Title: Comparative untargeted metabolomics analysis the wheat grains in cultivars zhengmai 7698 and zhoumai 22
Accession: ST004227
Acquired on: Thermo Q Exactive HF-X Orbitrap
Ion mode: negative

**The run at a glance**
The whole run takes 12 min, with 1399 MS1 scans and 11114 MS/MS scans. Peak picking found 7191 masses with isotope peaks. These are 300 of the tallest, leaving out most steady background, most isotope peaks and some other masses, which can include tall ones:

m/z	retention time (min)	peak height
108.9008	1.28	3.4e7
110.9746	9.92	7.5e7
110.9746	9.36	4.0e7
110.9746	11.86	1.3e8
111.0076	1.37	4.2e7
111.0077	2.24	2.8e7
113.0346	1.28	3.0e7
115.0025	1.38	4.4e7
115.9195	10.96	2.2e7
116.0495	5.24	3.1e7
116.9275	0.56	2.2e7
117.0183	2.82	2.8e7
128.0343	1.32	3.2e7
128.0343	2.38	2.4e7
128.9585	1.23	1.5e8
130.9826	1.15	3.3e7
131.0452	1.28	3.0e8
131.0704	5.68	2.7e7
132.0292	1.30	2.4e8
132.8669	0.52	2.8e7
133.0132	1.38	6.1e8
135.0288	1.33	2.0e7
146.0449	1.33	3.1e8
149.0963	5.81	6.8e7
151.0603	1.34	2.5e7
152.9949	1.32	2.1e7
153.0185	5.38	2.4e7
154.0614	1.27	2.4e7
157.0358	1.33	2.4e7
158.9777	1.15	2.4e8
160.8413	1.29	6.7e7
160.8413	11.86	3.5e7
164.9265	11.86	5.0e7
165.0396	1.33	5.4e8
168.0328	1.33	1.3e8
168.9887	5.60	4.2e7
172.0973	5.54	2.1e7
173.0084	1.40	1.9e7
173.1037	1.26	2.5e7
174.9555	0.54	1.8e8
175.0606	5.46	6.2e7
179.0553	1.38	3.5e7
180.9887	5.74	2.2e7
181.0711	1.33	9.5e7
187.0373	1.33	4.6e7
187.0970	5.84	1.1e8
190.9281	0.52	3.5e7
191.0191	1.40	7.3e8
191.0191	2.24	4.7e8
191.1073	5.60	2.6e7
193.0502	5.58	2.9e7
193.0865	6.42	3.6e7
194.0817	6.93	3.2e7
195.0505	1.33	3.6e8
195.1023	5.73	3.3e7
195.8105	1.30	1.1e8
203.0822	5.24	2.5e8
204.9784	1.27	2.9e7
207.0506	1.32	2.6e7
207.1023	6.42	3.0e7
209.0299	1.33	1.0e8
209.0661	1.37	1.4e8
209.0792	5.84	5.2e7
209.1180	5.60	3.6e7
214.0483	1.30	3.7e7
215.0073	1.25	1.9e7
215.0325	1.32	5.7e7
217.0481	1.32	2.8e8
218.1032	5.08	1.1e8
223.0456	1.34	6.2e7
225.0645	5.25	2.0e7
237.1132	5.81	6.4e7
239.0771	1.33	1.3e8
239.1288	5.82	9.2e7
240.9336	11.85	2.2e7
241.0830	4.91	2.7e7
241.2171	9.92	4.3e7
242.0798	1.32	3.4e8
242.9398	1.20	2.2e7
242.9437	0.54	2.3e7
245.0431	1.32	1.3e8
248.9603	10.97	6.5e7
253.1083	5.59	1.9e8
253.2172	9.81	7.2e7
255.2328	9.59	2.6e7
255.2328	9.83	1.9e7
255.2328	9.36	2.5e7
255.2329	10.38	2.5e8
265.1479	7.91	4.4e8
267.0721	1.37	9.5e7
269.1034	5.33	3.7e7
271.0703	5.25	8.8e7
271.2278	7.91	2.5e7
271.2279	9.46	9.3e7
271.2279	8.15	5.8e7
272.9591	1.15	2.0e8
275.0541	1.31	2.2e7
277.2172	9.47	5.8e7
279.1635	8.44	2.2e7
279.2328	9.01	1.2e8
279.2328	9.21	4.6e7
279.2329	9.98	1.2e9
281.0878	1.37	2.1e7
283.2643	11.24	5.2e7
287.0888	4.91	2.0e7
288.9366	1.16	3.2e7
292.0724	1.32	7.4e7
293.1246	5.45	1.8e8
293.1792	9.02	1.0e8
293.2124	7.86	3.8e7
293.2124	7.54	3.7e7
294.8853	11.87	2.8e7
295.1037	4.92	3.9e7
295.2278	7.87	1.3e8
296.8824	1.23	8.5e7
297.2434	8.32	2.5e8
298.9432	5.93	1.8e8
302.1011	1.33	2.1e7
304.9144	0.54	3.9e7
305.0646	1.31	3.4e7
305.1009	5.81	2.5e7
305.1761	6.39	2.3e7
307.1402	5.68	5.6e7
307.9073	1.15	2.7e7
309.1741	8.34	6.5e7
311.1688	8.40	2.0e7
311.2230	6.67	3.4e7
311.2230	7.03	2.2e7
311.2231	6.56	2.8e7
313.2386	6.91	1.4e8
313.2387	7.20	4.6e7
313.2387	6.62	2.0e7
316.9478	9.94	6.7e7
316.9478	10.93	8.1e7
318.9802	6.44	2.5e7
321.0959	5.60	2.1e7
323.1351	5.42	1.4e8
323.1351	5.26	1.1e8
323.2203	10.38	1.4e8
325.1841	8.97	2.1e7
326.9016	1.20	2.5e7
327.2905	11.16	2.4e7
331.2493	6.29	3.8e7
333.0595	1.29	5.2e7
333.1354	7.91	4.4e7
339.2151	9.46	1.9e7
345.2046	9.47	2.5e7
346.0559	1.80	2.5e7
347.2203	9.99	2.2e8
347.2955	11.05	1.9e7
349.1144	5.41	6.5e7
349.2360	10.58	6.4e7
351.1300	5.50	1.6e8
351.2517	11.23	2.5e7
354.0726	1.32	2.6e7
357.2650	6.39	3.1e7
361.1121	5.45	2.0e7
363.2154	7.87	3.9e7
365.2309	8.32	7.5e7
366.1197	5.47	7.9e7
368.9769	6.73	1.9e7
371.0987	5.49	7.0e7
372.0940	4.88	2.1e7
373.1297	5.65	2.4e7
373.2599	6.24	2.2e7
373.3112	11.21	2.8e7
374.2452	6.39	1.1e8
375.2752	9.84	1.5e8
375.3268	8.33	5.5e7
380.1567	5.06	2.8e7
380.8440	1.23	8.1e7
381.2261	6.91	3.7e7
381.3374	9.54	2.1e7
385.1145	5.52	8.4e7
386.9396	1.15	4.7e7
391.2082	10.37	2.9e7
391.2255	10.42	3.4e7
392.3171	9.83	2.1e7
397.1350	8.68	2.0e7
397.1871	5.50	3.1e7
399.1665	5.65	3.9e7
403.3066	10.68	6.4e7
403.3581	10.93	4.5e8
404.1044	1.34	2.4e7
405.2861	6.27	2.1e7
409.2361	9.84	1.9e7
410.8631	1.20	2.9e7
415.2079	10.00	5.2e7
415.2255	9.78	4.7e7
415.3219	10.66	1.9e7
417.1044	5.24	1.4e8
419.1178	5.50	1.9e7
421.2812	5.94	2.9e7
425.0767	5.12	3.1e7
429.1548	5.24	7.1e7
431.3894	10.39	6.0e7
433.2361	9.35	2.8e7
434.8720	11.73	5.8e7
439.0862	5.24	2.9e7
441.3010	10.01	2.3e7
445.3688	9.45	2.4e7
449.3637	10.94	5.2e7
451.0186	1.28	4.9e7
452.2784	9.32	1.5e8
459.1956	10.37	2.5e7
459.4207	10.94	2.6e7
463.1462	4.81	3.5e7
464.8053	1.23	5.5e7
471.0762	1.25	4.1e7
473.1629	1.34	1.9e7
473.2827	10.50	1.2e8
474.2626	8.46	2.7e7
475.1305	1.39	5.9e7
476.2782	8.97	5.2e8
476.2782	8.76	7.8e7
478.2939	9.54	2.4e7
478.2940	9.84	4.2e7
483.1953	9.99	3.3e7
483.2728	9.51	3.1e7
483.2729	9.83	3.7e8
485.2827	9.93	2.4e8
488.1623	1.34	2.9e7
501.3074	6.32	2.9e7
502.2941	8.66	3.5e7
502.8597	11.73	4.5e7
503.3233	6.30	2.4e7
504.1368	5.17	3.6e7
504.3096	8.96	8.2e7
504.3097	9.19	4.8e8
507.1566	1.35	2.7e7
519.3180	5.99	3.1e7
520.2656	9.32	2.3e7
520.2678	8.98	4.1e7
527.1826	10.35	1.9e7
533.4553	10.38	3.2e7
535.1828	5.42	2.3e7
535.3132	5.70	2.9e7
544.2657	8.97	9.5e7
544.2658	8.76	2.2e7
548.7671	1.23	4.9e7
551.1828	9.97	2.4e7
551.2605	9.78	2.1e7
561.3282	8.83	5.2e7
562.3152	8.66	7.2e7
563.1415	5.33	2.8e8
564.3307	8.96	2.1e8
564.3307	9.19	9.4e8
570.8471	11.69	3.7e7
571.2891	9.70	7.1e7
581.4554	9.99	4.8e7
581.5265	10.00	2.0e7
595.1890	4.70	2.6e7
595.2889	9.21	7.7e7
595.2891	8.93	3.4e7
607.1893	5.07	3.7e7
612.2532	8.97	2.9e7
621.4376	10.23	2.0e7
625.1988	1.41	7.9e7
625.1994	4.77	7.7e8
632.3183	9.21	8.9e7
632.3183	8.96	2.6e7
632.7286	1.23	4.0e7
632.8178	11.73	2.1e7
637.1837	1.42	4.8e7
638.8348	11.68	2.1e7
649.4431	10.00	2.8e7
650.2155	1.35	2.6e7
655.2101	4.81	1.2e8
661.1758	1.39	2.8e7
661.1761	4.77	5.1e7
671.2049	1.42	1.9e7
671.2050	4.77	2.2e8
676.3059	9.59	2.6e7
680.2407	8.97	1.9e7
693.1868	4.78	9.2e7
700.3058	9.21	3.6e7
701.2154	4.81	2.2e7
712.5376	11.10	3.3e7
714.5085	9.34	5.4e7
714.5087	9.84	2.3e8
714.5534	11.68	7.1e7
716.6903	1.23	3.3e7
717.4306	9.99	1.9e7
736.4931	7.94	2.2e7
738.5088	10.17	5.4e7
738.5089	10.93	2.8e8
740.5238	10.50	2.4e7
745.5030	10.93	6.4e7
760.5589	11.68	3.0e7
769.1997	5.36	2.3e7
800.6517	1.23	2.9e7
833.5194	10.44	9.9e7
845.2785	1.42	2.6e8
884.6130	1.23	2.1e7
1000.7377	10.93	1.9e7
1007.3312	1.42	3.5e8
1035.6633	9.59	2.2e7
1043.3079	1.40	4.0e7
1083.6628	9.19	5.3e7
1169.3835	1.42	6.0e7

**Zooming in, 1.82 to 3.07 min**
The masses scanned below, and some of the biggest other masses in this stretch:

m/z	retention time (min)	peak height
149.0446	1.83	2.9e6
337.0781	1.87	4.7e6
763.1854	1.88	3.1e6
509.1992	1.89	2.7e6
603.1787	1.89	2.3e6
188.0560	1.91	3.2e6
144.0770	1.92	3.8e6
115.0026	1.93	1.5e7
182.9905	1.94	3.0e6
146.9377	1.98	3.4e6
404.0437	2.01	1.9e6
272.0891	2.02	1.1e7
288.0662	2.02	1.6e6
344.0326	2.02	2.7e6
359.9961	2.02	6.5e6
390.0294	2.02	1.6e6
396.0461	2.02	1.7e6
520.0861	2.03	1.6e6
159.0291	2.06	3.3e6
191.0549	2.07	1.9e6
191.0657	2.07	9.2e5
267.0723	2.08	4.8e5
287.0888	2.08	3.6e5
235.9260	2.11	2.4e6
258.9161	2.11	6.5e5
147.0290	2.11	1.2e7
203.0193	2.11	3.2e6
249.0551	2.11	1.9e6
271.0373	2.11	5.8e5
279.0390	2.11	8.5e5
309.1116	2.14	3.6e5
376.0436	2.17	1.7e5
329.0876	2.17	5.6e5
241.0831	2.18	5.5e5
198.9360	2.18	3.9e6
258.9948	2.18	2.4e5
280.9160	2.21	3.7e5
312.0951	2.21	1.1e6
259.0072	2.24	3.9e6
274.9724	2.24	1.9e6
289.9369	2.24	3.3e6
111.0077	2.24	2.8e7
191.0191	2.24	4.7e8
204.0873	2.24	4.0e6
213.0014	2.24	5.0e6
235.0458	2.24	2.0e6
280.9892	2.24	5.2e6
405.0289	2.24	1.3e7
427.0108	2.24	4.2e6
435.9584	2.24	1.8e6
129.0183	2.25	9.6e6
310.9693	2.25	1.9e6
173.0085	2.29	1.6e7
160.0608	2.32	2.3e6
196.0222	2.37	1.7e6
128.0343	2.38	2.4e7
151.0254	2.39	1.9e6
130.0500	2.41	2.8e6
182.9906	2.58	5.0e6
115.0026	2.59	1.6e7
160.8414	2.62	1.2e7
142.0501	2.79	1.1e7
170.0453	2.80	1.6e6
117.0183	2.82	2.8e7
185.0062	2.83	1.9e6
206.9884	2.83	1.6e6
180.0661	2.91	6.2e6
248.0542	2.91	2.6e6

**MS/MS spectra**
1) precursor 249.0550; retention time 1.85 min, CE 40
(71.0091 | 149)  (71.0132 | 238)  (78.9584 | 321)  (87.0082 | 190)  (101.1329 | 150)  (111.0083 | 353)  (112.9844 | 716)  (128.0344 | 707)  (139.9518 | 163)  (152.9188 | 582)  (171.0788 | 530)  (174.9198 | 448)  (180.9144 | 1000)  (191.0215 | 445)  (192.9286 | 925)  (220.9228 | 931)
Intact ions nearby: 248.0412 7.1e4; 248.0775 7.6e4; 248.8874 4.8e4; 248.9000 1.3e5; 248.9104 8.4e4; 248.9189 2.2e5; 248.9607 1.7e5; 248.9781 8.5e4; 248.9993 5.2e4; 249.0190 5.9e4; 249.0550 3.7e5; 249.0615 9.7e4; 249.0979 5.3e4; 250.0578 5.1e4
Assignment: Ion C8H13N2O5S-, likely [M-H]- of C8H14N2O5S; structure open. Much of the strong signal is not assigned to this ion. The spectrum may be mixed.

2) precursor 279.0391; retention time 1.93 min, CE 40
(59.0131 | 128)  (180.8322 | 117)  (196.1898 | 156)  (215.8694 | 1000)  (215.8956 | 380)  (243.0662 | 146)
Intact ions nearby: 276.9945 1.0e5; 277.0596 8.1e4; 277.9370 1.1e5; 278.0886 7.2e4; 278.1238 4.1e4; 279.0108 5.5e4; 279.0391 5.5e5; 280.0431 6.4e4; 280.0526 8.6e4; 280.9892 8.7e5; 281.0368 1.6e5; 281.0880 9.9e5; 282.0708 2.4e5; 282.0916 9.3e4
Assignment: Reads as inorganic or metal-containing ion. (p = 0.65)

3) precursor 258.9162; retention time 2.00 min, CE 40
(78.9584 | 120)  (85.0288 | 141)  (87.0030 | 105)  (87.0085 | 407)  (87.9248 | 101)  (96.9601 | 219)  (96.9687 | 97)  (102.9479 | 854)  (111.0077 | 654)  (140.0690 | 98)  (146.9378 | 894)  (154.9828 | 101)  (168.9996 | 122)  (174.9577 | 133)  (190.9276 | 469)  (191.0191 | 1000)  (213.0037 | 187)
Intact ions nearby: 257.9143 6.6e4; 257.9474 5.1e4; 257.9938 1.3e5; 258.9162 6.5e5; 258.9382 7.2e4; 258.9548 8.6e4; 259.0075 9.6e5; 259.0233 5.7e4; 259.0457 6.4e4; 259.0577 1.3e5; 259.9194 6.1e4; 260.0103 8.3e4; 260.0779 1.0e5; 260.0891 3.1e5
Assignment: Reads as inorganic or metal-containing ion. (p = 0.80) The spectrum may be mixed.

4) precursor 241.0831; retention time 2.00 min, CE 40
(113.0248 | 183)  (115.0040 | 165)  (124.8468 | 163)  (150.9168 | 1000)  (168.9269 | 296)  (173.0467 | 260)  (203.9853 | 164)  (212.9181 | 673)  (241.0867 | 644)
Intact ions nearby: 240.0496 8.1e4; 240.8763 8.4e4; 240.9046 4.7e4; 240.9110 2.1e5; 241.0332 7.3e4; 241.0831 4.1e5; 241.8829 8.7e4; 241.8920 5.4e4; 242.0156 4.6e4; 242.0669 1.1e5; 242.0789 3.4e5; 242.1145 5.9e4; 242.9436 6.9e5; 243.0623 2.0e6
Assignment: Reads as inorganic or metal-containing ion. This scan alone may not settle the call. (p = 0.78) The spectrum may be mixed.

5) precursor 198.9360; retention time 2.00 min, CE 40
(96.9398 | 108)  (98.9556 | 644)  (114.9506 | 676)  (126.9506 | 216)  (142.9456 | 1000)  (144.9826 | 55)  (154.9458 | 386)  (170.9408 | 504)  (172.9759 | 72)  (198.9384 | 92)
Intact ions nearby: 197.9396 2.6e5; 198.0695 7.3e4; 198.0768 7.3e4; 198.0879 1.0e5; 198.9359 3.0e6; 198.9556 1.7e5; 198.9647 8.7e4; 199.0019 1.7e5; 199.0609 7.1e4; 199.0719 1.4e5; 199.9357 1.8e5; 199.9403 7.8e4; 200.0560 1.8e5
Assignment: Reads as inorganic or metal-containing ion. (p = 0.80)

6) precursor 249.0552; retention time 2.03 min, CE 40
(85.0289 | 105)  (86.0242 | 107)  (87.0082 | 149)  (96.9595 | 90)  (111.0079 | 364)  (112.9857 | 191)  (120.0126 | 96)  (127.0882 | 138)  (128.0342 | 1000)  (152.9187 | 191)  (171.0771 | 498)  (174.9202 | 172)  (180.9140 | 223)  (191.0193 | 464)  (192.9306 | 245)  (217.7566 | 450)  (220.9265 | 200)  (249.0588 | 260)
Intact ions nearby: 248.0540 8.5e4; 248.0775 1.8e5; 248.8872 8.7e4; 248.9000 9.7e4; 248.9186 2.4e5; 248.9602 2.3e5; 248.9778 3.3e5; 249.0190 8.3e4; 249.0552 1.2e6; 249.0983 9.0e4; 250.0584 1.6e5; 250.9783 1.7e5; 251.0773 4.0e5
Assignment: Ion C8H13N2O5S-, likely [M-H]- of C8H14N2O5S; structure open. The spectrum may be mixed.

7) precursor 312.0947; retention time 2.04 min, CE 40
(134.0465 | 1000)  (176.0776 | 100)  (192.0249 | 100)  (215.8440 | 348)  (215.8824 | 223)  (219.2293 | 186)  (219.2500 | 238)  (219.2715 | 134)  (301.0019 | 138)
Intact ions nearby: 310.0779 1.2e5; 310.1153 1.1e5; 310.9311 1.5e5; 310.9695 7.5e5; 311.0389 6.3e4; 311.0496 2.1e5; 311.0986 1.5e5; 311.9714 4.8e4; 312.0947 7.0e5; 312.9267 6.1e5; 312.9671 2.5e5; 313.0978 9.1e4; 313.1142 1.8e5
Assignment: Tentative composition C11H14N5O6-. Much of the strong signal is not assigned to this ion.

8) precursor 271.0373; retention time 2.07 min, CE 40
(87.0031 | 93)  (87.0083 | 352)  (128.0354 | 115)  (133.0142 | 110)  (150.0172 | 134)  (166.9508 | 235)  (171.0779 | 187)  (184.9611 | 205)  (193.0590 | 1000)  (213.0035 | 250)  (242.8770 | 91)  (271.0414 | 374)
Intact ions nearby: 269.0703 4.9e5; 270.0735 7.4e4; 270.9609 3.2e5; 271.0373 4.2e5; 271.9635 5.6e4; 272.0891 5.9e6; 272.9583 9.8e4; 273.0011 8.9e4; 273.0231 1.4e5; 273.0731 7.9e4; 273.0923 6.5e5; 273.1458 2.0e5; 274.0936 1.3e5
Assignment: This mass peaks at the same time as that of scan 1, and together they fit one molecule, C8H14N2O5S, as [M-H]- there and [M+Na-2H]- here. That would make the ion C8H12N2NaO5S-.

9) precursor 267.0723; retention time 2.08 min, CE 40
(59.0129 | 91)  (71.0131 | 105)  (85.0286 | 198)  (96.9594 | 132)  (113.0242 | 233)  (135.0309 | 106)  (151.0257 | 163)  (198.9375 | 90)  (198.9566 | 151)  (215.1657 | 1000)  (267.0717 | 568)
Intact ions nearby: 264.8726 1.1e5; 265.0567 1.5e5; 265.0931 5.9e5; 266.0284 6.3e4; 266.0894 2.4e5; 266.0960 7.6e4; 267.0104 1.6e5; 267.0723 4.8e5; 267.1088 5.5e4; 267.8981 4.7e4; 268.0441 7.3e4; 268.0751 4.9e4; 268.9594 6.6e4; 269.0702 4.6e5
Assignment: Tentative composition C9H15O9-.

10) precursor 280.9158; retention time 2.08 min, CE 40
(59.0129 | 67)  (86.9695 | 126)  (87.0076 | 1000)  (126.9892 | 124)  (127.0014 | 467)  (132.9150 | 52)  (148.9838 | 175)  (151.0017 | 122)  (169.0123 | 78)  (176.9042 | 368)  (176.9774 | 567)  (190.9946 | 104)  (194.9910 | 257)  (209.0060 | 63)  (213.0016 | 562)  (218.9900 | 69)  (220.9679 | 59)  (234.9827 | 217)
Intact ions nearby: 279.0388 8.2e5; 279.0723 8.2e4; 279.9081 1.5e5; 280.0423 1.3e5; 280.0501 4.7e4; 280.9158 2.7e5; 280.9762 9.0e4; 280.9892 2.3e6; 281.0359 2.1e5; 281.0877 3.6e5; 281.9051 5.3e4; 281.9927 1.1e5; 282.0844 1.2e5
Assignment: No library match. Formula: undetermined. The spectrum may be mixed.

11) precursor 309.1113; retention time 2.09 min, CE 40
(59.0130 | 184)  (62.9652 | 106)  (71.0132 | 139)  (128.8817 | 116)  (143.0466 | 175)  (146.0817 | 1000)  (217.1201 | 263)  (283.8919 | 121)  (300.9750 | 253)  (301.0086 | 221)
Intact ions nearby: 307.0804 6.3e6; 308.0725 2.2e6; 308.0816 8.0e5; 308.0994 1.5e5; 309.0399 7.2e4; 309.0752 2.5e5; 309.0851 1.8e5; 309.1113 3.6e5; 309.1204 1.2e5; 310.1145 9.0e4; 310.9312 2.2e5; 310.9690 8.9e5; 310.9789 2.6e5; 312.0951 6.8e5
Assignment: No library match. Formula: undetermined. The spectrum may be mixed.

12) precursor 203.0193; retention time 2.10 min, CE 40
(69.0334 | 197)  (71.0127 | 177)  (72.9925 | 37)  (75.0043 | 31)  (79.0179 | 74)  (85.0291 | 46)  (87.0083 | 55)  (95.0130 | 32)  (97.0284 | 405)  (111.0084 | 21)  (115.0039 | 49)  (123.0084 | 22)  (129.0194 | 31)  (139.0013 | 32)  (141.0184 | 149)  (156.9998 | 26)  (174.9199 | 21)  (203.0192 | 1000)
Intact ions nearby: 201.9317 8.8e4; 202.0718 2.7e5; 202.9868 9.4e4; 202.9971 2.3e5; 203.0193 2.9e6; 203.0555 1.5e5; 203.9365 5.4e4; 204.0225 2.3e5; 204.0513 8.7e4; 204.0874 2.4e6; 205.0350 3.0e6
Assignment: The ion is C7H7O7-. (p = 1.00).
Peak formulas, by exact mass: 69.0334: C4H5O- (C3H2O6 lost); 71.0127: C3H3O2- (C4H4O5 lost); 72.9925: C2HO3- (C5H6O4 lost); 79.0179: C5H3O- (C2H4O6 lost); 85.0291: C4H5O2- (C3H2O5 lost); 87.0083: C3H3O3- (C4H4O4 lost); 95.0130: C5H3O2- (C2H4O5 lost); 97.0284: C5H5O2- (C2H2O5 lost); 111.0084: C5H3O3- (C2H4O4 lost); 141.0184: C6H5O4- (CH2O3 lost); 203.0192: C7H7O7- (precursor)

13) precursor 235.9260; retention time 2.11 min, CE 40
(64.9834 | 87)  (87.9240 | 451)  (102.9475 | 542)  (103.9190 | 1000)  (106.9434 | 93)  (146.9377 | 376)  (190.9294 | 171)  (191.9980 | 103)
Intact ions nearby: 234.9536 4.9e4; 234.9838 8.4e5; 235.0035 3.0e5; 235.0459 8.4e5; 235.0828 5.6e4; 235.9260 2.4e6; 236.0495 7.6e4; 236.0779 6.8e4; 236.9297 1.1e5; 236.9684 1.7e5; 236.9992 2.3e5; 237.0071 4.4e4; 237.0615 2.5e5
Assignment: Reads as inorganic or metal-containing ion. (p = 0.80)

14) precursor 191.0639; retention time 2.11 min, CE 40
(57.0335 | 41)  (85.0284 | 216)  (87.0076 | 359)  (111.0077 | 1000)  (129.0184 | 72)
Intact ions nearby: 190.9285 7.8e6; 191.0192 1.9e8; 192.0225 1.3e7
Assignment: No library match. Formula: undetermined. The spectrum may be mixed.

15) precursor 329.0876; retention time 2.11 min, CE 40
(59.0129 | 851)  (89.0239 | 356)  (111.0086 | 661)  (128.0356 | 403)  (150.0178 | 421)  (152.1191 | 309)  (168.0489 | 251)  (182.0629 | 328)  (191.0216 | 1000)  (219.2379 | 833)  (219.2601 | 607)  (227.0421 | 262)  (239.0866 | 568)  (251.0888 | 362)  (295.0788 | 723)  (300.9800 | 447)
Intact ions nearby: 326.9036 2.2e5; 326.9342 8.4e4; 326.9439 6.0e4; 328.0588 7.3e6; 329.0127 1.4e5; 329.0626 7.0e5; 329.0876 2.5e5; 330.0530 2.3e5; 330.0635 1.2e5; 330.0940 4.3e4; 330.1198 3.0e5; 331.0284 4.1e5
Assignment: Tentative composition C14H17O9-. The spectrum may be mixed.

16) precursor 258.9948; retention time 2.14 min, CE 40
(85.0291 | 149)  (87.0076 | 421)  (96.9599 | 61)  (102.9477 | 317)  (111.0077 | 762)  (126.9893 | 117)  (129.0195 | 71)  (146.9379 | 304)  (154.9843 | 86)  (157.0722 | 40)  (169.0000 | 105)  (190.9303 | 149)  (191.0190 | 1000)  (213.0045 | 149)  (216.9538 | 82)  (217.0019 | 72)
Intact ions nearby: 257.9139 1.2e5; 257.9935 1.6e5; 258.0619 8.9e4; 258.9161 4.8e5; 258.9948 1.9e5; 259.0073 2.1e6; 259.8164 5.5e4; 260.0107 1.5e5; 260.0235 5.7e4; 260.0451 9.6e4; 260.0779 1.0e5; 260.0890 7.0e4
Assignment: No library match. Formula: undetermined. The spectrum may be mixed.

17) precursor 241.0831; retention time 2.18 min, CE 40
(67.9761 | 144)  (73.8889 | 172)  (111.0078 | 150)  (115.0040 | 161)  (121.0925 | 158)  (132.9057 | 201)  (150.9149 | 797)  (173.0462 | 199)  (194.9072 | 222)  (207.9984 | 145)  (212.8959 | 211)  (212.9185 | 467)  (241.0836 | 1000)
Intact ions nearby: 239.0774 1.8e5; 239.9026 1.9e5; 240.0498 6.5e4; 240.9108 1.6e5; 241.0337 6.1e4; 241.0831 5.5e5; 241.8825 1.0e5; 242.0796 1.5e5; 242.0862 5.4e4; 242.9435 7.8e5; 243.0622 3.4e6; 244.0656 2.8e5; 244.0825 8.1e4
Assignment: Reads as inorganic or metal-containing ion. (p = 0.80)

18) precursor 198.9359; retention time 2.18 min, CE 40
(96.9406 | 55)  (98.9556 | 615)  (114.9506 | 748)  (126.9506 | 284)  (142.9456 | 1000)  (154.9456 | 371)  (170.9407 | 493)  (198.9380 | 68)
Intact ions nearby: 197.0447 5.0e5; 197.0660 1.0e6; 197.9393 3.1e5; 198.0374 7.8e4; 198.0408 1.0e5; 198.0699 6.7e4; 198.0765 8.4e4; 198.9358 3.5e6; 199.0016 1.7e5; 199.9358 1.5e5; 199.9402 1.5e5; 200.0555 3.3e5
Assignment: Reads as inorganic or metal-containing ion. (p = 0.80)

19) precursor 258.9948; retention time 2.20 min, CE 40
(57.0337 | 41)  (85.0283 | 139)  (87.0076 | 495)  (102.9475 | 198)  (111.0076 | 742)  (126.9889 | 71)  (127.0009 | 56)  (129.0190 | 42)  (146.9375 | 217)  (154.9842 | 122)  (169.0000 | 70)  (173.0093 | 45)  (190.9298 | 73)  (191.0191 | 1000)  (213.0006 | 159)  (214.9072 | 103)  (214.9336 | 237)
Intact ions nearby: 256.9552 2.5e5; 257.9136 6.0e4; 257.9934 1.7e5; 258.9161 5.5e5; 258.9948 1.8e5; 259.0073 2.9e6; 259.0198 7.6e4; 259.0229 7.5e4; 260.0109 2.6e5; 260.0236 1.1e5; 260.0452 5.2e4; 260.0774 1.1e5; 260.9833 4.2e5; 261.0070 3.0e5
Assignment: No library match. Formula: undetermined. The spectrum may be mixed.

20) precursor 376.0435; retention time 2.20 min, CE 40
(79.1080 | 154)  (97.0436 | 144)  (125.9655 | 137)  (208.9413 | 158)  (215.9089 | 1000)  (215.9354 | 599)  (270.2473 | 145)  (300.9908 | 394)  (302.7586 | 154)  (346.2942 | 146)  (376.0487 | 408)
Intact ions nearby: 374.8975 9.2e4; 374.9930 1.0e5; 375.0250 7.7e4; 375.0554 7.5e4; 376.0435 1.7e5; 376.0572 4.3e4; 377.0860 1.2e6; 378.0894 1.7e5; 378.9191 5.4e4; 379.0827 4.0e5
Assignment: Tentative composition C10H15N3NaO9S-. Another ion of the same compound would help confirm this. Much of the strong signal is not assigned to this ion.

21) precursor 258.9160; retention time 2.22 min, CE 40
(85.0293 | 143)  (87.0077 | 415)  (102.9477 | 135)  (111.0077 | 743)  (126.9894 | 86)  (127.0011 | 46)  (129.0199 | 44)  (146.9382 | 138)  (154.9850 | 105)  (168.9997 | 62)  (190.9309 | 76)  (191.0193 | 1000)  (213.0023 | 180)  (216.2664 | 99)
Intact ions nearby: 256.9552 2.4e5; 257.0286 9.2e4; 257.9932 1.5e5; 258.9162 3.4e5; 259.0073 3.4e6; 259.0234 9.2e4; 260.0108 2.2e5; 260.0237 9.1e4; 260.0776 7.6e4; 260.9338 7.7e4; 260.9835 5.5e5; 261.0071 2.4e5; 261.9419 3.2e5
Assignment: Reads as inorganic or metal-containing ion. This scan alone may not settle the call. (p = 0.78) The spectrum may be mixed.

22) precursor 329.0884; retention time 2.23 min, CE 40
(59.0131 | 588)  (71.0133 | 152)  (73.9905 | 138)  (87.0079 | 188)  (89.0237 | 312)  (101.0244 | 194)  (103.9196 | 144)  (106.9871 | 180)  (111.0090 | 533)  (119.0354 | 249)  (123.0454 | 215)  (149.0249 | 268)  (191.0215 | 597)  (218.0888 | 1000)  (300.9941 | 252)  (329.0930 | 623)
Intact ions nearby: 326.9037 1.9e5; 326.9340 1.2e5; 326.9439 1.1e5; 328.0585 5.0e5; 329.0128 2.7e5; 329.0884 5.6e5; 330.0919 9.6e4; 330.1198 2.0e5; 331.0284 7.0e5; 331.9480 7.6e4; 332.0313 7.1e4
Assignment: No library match. Formula: undetermined. Precursor loses C6H12O6 to 149.0249.

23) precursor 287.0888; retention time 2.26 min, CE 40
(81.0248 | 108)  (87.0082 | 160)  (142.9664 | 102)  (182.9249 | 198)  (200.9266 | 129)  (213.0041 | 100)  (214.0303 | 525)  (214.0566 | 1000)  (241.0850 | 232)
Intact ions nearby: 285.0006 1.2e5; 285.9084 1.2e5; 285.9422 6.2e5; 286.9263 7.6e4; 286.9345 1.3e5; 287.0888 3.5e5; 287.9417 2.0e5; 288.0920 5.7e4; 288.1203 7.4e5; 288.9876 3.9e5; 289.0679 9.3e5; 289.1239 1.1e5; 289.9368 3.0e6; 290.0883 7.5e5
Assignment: Tentative composition C11H15N2O7-. This scan alone may not settle the call. Much of the strong signal is not assigned to this ion.

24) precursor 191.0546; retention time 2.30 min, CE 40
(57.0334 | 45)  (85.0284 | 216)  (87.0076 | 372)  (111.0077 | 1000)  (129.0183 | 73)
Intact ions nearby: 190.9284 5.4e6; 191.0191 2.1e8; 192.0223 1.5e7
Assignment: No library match. Formula: undetermined. The spectrum may be mixed.

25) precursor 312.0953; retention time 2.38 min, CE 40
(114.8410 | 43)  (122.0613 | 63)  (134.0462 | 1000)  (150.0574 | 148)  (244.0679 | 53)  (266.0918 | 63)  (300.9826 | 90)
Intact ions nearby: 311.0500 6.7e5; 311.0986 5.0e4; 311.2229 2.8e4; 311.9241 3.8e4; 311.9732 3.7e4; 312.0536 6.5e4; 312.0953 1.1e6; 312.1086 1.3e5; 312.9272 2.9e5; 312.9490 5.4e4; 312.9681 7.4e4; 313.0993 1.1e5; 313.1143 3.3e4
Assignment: Tentative composition C11H14N5O6-. This scan alone may not settle the call. (p = 0.78).
Peak formulas, by exact mass: 134.0462: C5H4N5- (C6H10O6 lost)

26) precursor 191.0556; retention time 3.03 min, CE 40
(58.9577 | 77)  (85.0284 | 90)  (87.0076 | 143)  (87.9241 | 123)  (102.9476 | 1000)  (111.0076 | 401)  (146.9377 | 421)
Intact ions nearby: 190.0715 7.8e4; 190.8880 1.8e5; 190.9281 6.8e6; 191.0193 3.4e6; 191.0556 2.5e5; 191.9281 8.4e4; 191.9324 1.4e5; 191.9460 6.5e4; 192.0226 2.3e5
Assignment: The ion is C7H11O6-. Much of the strong signal is not assigned to this ion. The spectrum may be mixed.

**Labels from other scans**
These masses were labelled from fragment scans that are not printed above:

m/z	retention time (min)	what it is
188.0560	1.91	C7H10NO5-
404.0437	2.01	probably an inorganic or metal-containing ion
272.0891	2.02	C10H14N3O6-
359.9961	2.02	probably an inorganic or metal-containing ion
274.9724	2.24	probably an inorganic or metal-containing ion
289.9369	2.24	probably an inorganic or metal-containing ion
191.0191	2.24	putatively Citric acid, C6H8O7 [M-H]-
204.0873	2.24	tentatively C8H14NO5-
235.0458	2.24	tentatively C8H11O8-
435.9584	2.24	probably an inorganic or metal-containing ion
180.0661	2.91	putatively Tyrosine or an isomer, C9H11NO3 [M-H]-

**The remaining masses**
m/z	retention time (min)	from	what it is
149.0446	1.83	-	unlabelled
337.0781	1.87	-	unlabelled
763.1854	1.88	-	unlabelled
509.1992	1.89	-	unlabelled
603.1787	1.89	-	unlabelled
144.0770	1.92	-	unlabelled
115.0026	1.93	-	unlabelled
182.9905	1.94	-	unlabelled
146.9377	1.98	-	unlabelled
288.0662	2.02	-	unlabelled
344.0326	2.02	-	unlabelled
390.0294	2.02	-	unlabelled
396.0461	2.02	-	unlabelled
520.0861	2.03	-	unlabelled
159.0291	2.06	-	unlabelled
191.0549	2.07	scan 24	unlabelled
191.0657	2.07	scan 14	unlabelled
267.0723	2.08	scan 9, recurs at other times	tentatively C9H15O9- (perhaps background, or a peak's tail)
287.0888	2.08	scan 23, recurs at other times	tentatively C11H15N2O7- (the spectrum may be mixed) (perhaps background, or a peak's tail)
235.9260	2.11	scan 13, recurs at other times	probably an inorganic or metal-containing ion (perhaps background, or a peak's tail)
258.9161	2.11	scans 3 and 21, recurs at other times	probably an inorganic or metal-containing ion (perhaps background, or a peak's tail)
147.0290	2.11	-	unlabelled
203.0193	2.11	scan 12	C7H7O7-
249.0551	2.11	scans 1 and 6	probably C8H14N2O5S [M-H]- (the spectrum may be mixed)
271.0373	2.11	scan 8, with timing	probably [M+Na-2H]- of the molecule that gives 249.0551 (C8H14N2O5S)
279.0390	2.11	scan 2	probably an inorganic or metal-containing ion
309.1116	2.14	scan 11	unlabelled
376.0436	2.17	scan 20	tentatively C10H15N3NaO9S- (the spectrum may be mixed)
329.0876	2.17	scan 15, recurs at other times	tentatively C14H17O9- (the spectrum may be mixed) (perhaps background, or a peak's tail)
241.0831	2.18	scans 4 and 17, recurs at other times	probably an inorganic or metal-containing ion (perhaps background, or a peak's tail)
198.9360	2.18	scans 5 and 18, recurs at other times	probably an inorganic or metal-containing ion (perhaps background, or a peak's tail)
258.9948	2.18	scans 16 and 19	unlabelled
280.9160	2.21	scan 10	unlabelled
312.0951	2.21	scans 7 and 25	tentatively C11H14N5O6- (the spectrum may be mixed)
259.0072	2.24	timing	probably [M-H+HCOONa]- of the molecule that gives 191.0191 (putatively Citric acid)
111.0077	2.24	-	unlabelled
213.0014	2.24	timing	probably [M+Na-2H]- of the molecule that gives 191.0191 (putatively Citric acid)
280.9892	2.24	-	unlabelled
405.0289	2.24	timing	probably [2M+Na-2H]- of the molecule that gives 191.0191 (putatively Citric acid)
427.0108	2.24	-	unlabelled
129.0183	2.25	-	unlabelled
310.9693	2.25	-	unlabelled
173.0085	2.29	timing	probably [M-H-H2O]- of the molecule that gives 191.0191 (putatively Citric acid)
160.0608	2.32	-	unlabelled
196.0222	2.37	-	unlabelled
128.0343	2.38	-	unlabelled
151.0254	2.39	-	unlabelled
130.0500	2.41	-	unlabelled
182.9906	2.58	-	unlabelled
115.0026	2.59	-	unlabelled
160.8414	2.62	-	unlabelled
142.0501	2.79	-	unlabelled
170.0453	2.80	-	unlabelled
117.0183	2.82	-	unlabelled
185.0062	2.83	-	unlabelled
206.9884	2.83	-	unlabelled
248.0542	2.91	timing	probably [M-H+HCOONa]- of the molecule that gives 180.0661 (putatively Tyrosine or an isomer)

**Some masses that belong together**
- At 2.11 min, 2 masses probably come from one molecule, C8H14N2O5S: 249.0551 [M-H]- and 271.0373 [M+Na-2H]-.
- At 2.24 min, 5 masses probably come from one molecule, putatively Citric acid (C6H8O7): 191.0191 [M-H]-, 213.0014 [M+Na-2H]-, 259.0072 [M-H+HCOONa]-, 173.0085 [M-H-H2O]- and 405.0289 [2M+Na-2H]-.
- At 2.91 min, 2 masses probably come from one molecule, putatively Tyrosine or an isomer (C9H11NO3): 180.0661 [M-H]- and 248.0542 [M-H+HCOONa]-.